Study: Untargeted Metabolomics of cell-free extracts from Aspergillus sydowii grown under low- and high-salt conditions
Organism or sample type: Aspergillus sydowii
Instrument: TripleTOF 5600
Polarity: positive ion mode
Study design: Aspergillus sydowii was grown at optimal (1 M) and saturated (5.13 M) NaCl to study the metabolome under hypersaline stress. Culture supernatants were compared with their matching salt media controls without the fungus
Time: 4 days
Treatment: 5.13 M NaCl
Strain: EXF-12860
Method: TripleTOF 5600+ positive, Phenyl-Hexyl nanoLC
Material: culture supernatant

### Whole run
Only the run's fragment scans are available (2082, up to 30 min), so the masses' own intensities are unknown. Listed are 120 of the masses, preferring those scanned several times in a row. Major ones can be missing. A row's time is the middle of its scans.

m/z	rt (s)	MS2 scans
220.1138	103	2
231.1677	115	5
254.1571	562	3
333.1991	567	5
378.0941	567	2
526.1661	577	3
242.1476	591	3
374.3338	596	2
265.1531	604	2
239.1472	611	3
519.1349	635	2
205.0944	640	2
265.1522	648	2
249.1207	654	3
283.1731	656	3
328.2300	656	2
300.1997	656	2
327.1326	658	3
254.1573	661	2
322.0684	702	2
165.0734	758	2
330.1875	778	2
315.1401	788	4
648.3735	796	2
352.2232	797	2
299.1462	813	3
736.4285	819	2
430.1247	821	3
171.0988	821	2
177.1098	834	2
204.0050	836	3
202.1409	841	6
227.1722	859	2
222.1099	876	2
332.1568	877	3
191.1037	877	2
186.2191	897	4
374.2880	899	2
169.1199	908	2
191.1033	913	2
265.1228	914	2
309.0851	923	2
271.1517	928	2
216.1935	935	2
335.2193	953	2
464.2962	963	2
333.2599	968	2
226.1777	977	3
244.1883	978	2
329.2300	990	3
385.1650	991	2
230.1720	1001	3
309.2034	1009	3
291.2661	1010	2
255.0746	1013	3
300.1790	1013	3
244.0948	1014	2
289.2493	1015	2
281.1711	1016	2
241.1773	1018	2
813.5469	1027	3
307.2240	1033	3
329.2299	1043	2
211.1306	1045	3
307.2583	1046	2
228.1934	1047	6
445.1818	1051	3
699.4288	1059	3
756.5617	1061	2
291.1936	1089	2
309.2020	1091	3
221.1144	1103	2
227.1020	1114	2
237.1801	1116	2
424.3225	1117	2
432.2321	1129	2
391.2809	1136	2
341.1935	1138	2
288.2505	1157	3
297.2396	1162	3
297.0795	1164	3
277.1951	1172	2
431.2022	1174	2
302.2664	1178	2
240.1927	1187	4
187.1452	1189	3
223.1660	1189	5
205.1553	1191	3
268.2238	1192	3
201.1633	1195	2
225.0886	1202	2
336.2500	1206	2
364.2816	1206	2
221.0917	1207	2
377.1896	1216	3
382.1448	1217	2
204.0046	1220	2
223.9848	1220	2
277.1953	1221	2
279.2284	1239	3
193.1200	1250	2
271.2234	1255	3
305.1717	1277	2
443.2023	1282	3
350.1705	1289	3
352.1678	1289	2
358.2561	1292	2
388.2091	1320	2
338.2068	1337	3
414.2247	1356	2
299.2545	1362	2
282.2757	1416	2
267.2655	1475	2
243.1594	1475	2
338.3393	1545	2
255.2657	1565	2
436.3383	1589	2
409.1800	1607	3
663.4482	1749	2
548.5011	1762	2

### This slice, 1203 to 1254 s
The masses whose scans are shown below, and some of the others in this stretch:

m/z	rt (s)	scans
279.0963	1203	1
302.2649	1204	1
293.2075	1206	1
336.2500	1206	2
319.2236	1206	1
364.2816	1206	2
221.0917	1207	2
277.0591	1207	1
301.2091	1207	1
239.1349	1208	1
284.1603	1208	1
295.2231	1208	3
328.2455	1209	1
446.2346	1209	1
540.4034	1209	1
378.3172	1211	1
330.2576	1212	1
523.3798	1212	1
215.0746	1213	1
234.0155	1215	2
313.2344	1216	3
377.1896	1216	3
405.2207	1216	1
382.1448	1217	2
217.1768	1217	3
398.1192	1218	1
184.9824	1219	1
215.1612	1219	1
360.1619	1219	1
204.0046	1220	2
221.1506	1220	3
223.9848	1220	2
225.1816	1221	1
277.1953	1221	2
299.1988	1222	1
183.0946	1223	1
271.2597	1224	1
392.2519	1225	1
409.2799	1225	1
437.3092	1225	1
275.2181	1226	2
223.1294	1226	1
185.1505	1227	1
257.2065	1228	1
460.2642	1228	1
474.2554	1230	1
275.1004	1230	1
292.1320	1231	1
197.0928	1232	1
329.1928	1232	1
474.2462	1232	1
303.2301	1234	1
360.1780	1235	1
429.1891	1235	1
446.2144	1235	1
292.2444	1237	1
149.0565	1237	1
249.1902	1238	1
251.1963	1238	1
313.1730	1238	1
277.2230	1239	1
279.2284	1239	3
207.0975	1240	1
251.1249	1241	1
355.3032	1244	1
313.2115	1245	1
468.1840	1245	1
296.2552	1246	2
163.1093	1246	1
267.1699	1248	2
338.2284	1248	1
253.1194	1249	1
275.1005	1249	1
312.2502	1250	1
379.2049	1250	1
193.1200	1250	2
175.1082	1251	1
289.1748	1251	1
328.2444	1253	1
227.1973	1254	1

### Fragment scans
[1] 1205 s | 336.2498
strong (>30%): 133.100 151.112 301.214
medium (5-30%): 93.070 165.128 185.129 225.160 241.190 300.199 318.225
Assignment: Composition C20H34NO3+; not identified further. A better scan would help confirm this.
Peak formulas, by exact mass:
m/z 151.112 C10H15O+
m/z 133.100 C10H13+
m/z 93.070 C7H9+

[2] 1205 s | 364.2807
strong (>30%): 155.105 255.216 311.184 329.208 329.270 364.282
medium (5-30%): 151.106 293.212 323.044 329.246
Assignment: Tentative composition C22H38NO3+.

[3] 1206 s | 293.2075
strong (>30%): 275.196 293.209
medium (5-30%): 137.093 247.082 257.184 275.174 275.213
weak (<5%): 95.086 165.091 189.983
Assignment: Tentative composition C18H29O3+.

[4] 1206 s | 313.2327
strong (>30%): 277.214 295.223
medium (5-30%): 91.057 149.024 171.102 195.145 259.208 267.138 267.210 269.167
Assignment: Tentative composition C18H33O4+. A better scan would help confirm this.

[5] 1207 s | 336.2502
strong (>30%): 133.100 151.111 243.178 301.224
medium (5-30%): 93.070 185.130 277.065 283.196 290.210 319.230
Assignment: Composition C20H34NO3+; not identified further.
Peak formulas, by exact mass:
m/z 290.210 C18H28NO2+ (loss of C2H6O)
m/z 151.111 C10H15O+
m/z 133.100 C10H13+
m/z 93.070 C7H9+

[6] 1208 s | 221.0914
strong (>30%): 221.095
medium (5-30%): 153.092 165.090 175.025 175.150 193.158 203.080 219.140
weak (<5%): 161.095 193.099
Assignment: Precursor loses CO to 193.099. By mass alone: 153.092 C9H13O2+. No formula scored well. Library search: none.

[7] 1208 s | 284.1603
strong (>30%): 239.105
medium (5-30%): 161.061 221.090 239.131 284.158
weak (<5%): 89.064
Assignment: Tentative composition C18H22NO2+. A better scan would help confirm this.
Chance of each structure for C18H21NO2 [M+H]+:
CN(C)CCc1cccc2c1CCc1ccc(O)c(O)c1-2 17%
9-(dimethylamino)-8-ethyl-9,10-dihydrophenanthrene-3,4-diol, CCc1cccc2c1C(N(C)C)Cc1ccc(O)c(O)c1-2 8%
not listed 75%
Peak formulas, by exact mass:
m/z 239.131 C16H17NO+•
m/z 239.105 C16H15O2+ (loss of C2H7N)

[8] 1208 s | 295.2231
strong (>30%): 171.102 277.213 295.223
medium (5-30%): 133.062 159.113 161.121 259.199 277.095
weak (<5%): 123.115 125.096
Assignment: Precursor loses H2O to 277.213. Formula candidates: C16H32NaO3+ 0.08. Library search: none.

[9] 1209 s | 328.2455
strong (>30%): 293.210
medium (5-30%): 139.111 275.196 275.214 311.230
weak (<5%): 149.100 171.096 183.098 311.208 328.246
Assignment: Composition C18H34NO4+; not identified further.
Peak formulas, by exact mass:
m/z 328.246 precursor
m/z 293.210 C18H29O3+ (loss of H2O + NH3)
m/z 139.111 C9H15O+

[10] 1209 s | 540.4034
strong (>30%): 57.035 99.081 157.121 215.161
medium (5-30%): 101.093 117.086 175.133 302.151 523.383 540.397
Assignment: Likely formula C27H54O9 ([M+NH4]+, ion C27H58NO9+). A better scan would help confirm this.
Chance of each structure for C27H54O9 [M+NH4]+:
C=CCOCC(C)OCC(C)OCC(C)OCC(C)OCC(C)OCC(C)OCC(C)OCC(C)O (in silico) 6%
C=CCOC(C)COC(C)COC(C)COC(C)COC(C)COC(C)COC(C)COC(C)CO (in silico) 6%
not listed 88%
Peak formulas, by exact mass:
m/z 523.383 C27H55O9+ (loss of NH3)
m/z 175.133 C9H19O3+
m/z 157.121 C9H17O2+
m/z 99.081 C6H11O+

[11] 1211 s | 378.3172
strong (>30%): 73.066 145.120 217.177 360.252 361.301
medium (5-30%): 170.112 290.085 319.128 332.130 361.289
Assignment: Tentative composition C20H44NO5+. A better scan would help confirm this. Some main peaks are unassigned, so the spectrum may be mixed.

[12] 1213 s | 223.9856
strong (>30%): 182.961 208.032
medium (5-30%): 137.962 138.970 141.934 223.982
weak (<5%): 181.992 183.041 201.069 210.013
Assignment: Reads as inorganic or metal-containing ion.

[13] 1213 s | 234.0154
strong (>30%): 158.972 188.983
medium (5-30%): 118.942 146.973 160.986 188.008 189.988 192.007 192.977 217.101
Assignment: Reads as inorganic or metal-containing ion.

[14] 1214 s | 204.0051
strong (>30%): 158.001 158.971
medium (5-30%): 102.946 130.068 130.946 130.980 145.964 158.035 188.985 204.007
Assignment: Reads as inorganic or metal-containing ion.

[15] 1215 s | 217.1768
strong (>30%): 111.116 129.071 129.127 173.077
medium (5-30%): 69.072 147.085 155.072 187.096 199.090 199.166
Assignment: Likely formula C12H24O3 ([M+H]+, ion C12H25O3+).

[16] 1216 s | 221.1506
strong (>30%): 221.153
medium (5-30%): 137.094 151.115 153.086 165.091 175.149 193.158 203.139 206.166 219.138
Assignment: Composition C14H21O2+; not identified further. A better scan would help confirm this.

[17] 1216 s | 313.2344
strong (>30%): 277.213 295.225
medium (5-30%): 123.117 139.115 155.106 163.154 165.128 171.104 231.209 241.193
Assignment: Likely formula C18H32O4 ([M+H]+, ion C18H33O4+). A better scan would help confirm this.
Peak formulas, by exact mass:
m/z 295.225 C18H31O3+ (loss of H2O)
m/z 241.193 C18H25+
m/z 231.209 C17H27+
m/z 155.106 C9H15O2+
m/z 123.117 C9H15+

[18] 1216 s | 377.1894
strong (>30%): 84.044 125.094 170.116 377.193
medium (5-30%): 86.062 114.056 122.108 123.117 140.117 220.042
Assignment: By mass alone: 140.117 C7H14N3+, 123.117 C9H15+, 84.044 C4H6NO+. Often a marker: 84.044 (glutamate or glutamine fragment); isomers are possible. No formula scored well. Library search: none.

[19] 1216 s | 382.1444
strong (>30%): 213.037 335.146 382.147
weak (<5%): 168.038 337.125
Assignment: Tentative composition C16H25NNaO8+.
Peak formulas, by exact mass:
m/z 382.147 precursor
m/z 337.125 C15H22NaO7+ (loss of CH3NO)
m/z 213.037 C7H10NaO6+

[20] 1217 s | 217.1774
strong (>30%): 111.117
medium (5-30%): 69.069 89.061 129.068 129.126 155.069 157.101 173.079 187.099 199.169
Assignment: Tentative composition C12H25O3+. Another ion of the same compound would help confirm this.

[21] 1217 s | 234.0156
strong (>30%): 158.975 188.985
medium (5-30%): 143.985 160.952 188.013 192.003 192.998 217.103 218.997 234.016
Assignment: Reads as inorganic or metal-containing ion. A better scan would help confirm this.

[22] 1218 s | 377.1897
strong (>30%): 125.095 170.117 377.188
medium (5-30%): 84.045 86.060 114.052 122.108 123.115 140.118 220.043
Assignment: By mass alone: 140.118 C7H14N3+, 86.060 C4H8NO+, 84.045 C4H6NO+. Often a marker: 84.045 (glutamate or glutamine fragment); isomers are possible. No formula scored well. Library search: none.

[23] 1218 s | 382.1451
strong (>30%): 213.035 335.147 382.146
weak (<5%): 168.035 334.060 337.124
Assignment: Tentative composition C16H25NNaO8+.
Peak formulas, by exact mass:
m/z 382.146 precursor
m/z 337.124 C15H22NaO7+ (loss of CH3NO)
m/z 213.035 C7H10NaO6+

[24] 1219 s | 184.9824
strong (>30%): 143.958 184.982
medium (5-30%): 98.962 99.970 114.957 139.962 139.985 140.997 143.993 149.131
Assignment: Reads as inorganic or metal-containing ion.

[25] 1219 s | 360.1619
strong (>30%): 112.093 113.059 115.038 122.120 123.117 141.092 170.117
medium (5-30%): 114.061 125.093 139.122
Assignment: By mass alone: 123.117 C9H15+. No formula scored well. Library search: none.

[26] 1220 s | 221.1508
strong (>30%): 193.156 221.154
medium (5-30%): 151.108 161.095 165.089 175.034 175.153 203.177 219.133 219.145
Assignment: Composition C14H21O2+; not identified further. A better scan would help confirm this.

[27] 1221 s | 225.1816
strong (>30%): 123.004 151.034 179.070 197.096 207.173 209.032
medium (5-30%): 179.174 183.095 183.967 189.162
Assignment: Tentative composition C14H25O2+. This spectrum alone may not be enough to confirm it.

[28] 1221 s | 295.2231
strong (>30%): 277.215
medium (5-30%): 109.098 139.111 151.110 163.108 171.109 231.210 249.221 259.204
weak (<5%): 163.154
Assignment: Likely formula C18H30O3 ([M+H]+, ion C18H31O3+).
Peak formulas, by exact mass:
m/z 277.215 C18H29O2+ (loss of H2O)
m/z 259.204 C18H27O+ (loss of 2 H2O)
m/z 249.221 C17H29O+ (loss of CH2O2)
m/z 231.210 C17H27+ (loss of CH2O2 + H2O)
m/z 139.111 C9H15O+

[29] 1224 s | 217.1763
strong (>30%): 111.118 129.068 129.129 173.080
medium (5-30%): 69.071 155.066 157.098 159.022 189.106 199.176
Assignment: No formula scored well. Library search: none.

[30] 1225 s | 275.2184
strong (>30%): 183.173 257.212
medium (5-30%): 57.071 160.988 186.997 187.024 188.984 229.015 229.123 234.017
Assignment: Tentatively the lipid MG 12:0 (C15H30O4, [M+H]+).
Peak formulas, by exact mass:
m/z 257.212 C15H29O3+ (loss of H2O)

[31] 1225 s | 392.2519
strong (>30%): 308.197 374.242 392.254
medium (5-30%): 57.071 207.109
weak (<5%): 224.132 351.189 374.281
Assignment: Likely formula C21H33N3O4 ([M+H]+, ion C21H34N3O4+). Likely class: Benzene and substituted derivatives.
Chance of each structure for C21H33N3O4 [M+H]+:
CC(C)(C)C(=O)Nc1cc(NC(=O)C(C)(C)C)c(O)c(NC(=O)C(C)(C)C)c1 (in silico) 4%
CC(C)CC(=O)Nc1cc(NC(=O)CC(C)C)c(O)c(NC(=O)CC(C)C)c1 (in silico) 4%
CCCCC(=O)Nc1cc(NC(=O)CCCC)c(O)c(NC(=O)CCCC)c1 (in silico) 3%
not listed 89%
Peak formulas, by exact mass:
m/z 392.254 precursor
m/z 374.242 C21H32N3O3+ (loss of H2O)
m/z 308.197 C16H26N3O3+ (loss of C5H8O)

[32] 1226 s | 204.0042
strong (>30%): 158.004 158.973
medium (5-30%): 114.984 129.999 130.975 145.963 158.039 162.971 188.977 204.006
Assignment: Reads as inorganic or metal-containing ion.

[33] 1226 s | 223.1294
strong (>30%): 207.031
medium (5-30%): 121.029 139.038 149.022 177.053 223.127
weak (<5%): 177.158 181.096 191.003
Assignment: Likely formula C13H18O3 ([M+H]+, ion C13H19O3+). Some main peaks are unassigned, so the spectrum may be mixed.

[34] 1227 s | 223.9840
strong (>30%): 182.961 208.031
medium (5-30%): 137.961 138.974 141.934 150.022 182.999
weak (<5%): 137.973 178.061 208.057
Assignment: Reads as inorganic or metal-containing ion.

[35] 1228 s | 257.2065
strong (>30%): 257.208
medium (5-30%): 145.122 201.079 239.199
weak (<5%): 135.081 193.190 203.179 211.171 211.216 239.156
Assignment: No formula scored well. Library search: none.

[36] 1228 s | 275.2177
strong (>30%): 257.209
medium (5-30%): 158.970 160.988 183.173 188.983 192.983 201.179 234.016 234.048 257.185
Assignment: Tentatively the lipid MG 12:0 (C15H30O4, [M+H]+).

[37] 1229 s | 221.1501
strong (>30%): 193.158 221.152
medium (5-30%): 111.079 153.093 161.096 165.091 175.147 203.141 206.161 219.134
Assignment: Tentative composition C12H22NaO2+. Another ion of the same compound would help confirm this.

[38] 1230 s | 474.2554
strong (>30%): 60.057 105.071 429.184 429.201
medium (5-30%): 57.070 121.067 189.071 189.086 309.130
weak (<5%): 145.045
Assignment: Precursor loses C2H7N to 429.201. By mass alone: 57.070 C4H9+. No formula scored well. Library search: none.

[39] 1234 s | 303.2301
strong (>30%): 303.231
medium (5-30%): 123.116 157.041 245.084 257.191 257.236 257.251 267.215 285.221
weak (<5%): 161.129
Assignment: Composition C20H31O2+; not identified further.

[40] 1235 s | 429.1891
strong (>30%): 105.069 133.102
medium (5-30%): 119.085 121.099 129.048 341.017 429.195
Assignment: By mass alone: 133.102 C10H13+, 119.085 C9H11+, 105.069 C8H9+. No formula scored well. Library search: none.

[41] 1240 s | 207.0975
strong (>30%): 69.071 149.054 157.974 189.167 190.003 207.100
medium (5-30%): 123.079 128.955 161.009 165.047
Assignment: By mass alone: 69.071 C5H9+. No formula scored well. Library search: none.

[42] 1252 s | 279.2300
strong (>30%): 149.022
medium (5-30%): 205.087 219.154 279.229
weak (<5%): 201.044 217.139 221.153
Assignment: Tentative composition C18H31O2+. A better scan would help confirm this. Some main peaks are unassigned, so the spectrum may be mixed.

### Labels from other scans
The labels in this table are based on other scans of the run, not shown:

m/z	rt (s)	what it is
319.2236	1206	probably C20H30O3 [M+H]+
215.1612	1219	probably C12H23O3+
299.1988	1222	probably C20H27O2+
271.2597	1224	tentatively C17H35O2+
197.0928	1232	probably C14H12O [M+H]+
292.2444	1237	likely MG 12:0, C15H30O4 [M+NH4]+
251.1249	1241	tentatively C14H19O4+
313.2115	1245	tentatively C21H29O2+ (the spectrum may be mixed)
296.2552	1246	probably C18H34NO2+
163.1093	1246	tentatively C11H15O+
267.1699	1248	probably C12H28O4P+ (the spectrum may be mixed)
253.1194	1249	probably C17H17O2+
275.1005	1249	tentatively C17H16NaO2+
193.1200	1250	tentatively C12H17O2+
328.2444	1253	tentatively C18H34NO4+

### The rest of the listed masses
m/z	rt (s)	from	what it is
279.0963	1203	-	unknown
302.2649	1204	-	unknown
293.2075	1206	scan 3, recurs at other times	tentatively C18H29O3+ (perhaps background, or a peak's tail)
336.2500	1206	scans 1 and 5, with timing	probably [M+NH4]+ of the molecule that gives 319.2236 (C20H30O3)
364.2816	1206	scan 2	tentatively C22H38NO3+
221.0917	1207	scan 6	unknown
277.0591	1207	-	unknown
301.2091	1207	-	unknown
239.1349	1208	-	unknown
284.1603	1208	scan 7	tentatively C18H22NO2+
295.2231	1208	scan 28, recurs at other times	probably C18H30O3 [M+H]+ (perhaps background, or a peak's tail)
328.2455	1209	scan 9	C18H34NO4+
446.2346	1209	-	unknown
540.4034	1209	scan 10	probably C27H54O9 [M+NH4]+
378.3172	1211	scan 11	tentatively C20H44NO5+ (the spectrum may be mixed)
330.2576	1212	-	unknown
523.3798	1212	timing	probably [M+H]+ of the molecule that gives 540.4034 (C27H54O9)
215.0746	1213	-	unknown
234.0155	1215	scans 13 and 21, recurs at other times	probably an inorganic or metal-containing ion (perhaps background, or a peak's tail)
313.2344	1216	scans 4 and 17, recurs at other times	probably C18H32O4 [M+H]+ (perhaps background, or a peak's tail)
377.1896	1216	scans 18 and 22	unknown
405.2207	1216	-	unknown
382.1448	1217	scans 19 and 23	tentatively C16H25NNaO8+
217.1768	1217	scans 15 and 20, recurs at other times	probably C12H24O3 [M+H]+ (perhaps background, or a peak's tail)
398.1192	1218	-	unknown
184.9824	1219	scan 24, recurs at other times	probably an inorganic or metal-containing ion (perhaps background, or a peak's tail)
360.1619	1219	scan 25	unknown
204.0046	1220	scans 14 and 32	probably an inorganic or metal-containing ion
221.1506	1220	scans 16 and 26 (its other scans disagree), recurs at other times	probably C14H21O2+ (perhaps background, or a peak's tail)
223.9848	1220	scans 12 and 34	probably an inorganic or metal-containing ion
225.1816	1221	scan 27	tentatively C14H25O2+
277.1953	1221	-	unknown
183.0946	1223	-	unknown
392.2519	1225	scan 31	probably C21H33N3O4 [M+H]+
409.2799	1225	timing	probably [M+NH4]+ of the molecule that gives 392.2519 (C21H33N3O4)
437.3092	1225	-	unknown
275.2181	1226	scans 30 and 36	tentatively MG 12:0, C15H30O4 [M+H]+
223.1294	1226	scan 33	probably C13H18O3 [M+H]+ (the spectrum may be mixed)
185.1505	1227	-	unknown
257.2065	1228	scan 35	unknown
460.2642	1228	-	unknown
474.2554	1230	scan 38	unknown
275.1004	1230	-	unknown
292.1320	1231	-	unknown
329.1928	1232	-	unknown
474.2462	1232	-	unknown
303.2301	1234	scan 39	probably C20H31O2+
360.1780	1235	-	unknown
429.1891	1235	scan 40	unknown
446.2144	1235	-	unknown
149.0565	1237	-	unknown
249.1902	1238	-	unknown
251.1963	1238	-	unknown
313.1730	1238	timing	probably [M+K]+ of the molecule that gives 292.2444 (likely MG 12:0)
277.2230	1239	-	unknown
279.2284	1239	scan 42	tentatively C18H31O2+ (the spectrum may be mixed)
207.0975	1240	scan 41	unknown
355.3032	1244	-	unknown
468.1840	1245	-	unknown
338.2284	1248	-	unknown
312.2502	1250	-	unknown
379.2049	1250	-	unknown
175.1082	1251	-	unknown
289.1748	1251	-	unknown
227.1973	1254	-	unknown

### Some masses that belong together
- At 1206 s, 2 masses probably come from one molecule, C20H30O3: 319.2236 [M+H]+ and 336.2500 [M+NH4]+.
- At 1209 s, 2 masses probably come from one molecule, C27H54O9: 540.4034 [M+NH4]+ and 523.3798 [M+H]+.
- At 1225 s, 2 masses probably come from one molecule, C21H33N3O4: 392.2519 [M+H]+ and 409.2799 [M+NH4]+.
- At 1237 s, 2 masses probably come from one molecule, likely MG 12:0 (C15H30O4): 292.2444 [M+NH4]+ and 313.1730 [M+K]+.